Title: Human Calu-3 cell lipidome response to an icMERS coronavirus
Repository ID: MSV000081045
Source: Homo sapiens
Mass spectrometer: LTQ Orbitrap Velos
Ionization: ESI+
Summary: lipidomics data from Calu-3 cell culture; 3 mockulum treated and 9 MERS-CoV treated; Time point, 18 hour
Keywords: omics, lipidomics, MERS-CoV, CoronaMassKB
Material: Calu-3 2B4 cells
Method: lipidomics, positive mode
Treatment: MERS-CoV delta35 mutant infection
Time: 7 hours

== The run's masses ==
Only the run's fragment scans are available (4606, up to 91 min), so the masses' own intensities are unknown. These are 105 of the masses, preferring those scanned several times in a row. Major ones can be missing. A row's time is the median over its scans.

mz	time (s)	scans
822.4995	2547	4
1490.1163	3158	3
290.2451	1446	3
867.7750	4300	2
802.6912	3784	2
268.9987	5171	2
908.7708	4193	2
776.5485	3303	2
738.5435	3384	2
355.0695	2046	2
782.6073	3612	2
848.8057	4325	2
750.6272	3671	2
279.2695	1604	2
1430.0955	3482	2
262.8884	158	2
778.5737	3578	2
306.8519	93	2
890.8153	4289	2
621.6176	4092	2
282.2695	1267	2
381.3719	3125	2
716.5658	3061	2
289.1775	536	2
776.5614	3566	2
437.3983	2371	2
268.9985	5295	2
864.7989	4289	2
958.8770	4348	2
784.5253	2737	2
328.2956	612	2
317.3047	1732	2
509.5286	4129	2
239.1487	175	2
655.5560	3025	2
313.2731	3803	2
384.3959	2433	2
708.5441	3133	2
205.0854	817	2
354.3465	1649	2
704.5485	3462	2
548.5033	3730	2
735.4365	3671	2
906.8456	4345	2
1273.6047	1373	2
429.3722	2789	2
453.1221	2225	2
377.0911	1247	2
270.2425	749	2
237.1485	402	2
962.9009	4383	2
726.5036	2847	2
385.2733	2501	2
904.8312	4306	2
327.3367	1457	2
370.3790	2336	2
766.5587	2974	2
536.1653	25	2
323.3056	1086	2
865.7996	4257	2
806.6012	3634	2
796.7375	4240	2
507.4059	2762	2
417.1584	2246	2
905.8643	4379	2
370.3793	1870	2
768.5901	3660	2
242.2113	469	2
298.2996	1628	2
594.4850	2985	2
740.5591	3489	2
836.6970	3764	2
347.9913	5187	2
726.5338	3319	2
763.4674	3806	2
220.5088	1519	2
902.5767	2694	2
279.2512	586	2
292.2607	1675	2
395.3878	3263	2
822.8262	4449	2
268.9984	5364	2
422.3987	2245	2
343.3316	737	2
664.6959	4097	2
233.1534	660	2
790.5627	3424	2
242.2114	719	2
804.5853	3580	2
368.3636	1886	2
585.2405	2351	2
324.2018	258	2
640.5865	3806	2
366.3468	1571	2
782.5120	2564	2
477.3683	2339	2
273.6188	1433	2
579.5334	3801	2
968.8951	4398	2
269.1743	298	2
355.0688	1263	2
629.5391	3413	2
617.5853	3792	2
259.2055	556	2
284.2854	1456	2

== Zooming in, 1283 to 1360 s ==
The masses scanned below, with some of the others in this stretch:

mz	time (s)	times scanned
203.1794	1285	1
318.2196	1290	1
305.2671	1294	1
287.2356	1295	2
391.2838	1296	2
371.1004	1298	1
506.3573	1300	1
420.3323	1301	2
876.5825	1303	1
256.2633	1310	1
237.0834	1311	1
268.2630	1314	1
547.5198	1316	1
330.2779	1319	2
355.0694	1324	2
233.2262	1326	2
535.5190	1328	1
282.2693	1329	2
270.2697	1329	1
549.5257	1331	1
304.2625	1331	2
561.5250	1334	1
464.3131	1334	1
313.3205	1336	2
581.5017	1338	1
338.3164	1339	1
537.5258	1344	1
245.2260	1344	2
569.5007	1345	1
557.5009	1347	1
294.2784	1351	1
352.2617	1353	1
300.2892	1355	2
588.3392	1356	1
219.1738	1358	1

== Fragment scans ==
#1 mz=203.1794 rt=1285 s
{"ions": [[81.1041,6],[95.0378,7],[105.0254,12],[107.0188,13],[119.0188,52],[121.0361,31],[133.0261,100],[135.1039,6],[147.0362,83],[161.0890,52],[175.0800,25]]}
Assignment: Composition C15H23+; not identified further. This scan alone may not settle the call. Some main peaks are unassigned, so the spectrum may be mixed.

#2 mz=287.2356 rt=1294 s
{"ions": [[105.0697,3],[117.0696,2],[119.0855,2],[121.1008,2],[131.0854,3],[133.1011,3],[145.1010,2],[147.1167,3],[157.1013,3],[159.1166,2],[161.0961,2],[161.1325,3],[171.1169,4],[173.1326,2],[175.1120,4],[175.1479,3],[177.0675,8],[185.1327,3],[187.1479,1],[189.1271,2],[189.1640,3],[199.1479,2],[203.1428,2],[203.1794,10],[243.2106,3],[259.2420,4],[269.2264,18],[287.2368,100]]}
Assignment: Fragments: 269.2264 C20H29+, 203.1794 C15H23+, 171.1169 C13H15+. Composition C20H31O+; not identified further. Estimated probability 1.00.

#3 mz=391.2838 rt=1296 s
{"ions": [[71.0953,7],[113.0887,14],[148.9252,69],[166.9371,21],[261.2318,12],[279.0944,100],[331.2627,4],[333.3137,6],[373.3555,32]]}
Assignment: Ion formula probably C24H39O4+. Some main peaks are unassigned, so the spectrum may be mixed.

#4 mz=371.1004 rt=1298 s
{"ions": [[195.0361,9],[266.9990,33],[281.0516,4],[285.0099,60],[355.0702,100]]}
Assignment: Reads as siloxane background ion. Estimated probability 0.95.

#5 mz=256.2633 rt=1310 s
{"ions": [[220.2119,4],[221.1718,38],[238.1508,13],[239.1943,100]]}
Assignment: Ion formula probably C16H34NO+. Some main peaks are unassigned, so the spectrum may be mixed.

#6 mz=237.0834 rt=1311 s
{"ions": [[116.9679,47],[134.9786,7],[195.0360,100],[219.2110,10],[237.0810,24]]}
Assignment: Reads as inorganic or metal-containing ion. Estimated probability 0.93.

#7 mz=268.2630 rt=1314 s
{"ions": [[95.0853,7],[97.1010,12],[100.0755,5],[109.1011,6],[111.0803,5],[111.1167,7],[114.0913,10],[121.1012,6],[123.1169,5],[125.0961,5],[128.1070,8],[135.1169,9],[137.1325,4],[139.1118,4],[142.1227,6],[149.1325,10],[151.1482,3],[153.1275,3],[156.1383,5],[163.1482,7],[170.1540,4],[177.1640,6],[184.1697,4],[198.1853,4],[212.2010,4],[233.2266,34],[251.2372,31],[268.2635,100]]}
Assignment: Neutral losses: NH3 to 251.2372, H2O + NH3 to 233.2266, C4H8 to 212.2010. Assigned ions: 251.2372 C17H31O+, 233.2266 C17H29+, 97.1010 C7H13+. Probably FA 17:1 amide, C17H33NO, as [M+H]+. Estimated probability 0.81.

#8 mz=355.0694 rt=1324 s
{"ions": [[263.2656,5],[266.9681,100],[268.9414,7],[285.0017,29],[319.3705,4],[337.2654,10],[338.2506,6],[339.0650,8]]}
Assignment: Reads as siloxane background ion. This scan alone may not settle the call. Estimated probability 0.93.

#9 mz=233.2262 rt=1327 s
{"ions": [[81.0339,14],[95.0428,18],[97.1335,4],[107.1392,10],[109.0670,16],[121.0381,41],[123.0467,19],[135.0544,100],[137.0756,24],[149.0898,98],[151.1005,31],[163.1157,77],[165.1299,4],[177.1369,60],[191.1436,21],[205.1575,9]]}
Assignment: Composition C17H29+; not identified further. This scan alone may not settle the call. Some main peaks are unassigned, so the spectrum may be mixed.

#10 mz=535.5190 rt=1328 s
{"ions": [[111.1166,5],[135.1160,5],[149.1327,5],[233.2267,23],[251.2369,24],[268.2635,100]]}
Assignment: Assigned product ions: 268.2635 C17H34NO+, 251.2369 C17H31O+, 233.2267 C17H29+. Ion formula probably C34H67N2O2+. Estimated probability 0.81.

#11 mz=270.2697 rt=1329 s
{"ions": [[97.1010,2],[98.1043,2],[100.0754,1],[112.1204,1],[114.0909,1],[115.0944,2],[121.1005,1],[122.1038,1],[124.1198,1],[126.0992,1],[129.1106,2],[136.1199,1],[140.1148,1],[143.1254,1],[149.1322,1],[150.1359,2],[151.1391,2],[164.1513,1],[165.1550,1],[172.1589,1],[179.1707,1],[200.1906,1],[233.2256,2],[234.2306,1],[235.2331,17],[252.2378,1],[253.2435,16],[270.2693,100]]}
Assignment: Neutral losses: NH3 to 253.2435, H2O + NH3 to 235.2331.

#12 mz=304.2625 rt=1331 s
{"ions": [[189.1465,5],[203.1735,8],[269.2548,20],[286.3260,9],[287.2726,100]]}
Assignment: Composition C20H34NO+; not identified further. This scan alone may not settle the call. Some main peaks are unassigned, so the spectrum may be mixed.

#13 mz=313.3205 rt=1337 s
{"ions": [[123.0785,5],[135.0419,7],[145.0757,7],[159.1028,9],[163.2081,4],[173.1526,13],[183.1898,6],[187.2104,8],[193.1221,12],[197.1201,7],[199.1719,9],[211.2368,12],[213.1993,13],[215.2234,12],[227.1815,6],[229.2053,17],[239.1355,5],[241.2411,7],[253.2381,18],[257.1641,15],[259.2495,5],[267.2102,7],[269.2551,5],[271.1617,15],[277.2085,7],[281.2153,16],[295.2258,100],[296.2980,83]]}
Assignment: Ion formula probably C19H41N2O+. This scan alone may not settle the call. Some main peaks are unassigned, so the spectrum may be mixed.

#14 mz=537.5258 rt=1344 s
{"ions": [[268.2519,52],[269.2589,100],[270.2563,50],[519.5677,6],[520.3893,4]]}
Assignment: Ion formula probably C34H67N2O2+. The selected precursor is its M+2 isotope peak. Estimated probability 0.52.

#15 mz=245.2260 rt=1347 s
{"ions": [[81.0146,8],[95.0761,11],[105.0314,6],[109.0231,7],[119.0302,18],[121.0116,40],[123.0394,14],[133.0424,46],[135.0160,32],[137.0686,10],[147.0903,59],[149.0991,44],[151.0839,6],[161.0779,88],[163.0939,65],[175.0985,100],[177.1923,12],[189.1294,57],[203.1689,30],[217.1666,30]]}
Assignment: Ion formula probably C18H29+. This ion alone may not settle the call. Some main peaks are unassigned, so the spectrum may be mixed.

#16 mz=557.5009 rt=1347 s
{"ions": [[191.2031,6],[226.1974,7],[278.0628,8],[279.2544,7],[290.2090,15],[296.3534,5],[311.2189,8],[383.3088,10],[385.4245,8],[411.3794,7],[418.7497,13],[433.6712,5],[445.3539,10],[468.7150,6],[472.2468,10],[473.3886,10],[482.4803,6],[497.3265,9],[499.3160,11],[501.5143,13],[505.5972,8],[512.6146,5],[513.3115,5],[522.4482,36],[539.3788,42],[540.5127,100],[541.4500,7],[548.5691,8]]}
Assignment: Ion formula probably C34H66N2NaO2+. This ion alone may not settle the call. Some main peaks are unassigned, so the spectrum may be mixed.

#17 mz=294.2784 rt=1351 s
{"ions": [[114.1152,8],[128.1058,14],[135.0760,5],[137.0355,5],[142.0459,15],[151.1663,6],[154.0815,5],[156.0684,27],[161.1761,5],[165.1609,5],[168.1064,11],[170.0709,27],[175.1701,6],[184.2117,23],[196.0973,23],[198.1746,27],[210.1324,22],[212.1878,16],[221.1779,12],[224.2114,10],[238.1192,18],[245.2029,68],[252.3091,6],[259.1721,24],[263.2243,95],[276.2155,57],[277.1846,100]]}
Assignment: Composition C19H36NO+; not identified further. This scan alone may not settle the call. Some main peaks are unassigned, so the spectrum may be mixed.

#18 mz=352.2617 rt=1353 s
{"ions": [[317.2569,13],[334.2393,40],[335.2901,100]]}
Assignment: Ion formula probably C22H35NNaO+. This ion alone may not settle the call.

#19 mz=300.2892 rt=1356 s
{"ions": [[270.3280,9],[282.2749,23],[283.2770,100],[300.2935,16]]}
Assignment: Composition C18H38NO2+; not identified further. Some main peaks are unassigned, so the spectrum may be mixed.

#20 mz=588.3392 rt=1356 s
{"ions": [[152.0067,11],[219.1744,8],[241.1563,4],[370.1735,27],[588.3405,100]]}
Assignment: Peaks explained: 370.1735 C18H25N3NaO4+, 241.1563 C15H22NaO+, 219.1744 C15H23O+, 152.0067 C3H3N3NaO3+. Likely CC(C)(C)c1cc(Cn2c(=O)[nH]c(=O)n(Cc3cc(C(C)(C)C)c(O)c(C(C)(C)C)c3)c2=O)cc(C(C)(C)C)c1O (C33H47N3O5, [M+Na]+). Estimated probability 0.75.
Structure candidates for C33H47N3O5 [M+Na]+, most likely first:
CC(C)(C)c1cc(Cn2c(=O)[nH]c(=O)n(Cc3cc(C(C)(C)C)c(O)c(C(C)(C)C)c3)c2=O)cc(C(C)(C)C)c1O: 0.75
other: 0.25

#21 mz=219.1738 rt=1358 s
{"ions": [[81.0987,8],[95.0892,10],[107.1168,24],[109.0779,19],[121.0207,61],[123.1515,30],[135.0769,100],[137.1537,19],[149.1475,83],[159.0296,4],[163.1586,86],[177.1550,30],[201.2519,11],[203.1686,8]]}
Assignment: Ion formula probably C15H23O+. This scan alone may not settle the call. Some main peaks are unassigned, so the spectrum may be mixed.

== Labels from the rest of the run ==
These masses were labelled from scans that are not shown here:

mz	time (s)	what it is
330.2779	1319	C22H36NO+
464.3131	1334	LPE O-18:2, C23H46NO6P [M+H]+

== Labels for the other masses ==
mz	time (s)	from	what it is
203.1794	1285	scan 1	probably C15H23+ (the spectrum may be mixed)
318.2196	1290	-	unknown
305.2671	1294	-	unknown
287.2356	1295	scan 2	C20H31O+
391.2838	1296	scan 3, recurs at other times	tentatively C24H39O4+ (the spectrum may be mixed) (perhaps background, or a peak's tail)
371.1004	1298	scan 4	probably a siloxane background ion
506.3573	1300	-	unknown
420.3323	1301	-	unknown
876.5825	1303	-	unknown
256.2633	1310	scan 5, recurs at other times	tentatively C16H34NO+ (the spectrum may be mixed) (perhaps background, or a peak's tail)
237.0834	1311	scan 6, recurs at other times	probably an inorganic or metal-containing ion (perhaps background, or a peak's tail)
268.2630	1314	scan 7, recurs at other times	likely FA 17:1 amide, C17H33NO [M+H]+, usually a lab contaminant (perhaps background, or a peak's tail)
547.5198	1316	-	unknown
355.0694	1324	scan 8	probably a siloxane background ion
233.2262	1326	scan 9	probably C17H29+ (the spectrum may be mixed)
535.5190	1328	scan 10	tentatively C34H67N2O2+
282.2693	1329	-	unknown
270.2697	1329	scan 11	unknown
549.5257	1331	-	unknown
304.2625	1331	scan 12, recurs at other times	probably C20H34NO+ (the spectrum may be mixed) (perhaps background, or a peak's tail)
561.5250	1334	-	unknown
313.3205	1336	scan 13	tentatively C19H41N2O+ (the spectrum may be mixed)
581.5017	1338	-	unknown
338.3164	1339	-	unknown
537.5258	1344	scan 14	perhaps an isotope peak of C34H67N2O2+
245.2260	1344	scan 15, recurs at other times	tentatively C18H29+ (the spectrum may be mixed) (perhaps background, or a peak's tail)
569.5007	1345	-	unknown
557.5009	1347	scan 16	tentatively C34H66N2NaO2+ (the spectrum may be mixed)
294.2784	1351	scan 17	probably C19H36NO+ (the spectrum may be mixed)
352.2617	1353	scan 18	tentatively C22H35NNaO+
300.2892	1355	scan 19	probably C18H38NO2+ (the spectrum may be mixed)
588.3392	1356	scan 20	likely CC(C)(C)c1cc(Cn2c(=O)[nH]c(=O)n(Cc3cc(C(C)(C)C)c(O)c(C(C)(C)C)c3)c2=O)cc(C(C)(C)C)c1O, C33H47N3O5 [M+Na]+, usually a lab contaminant
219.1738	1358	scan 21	tentatively C15H23O+ (the spectrum may be mixed)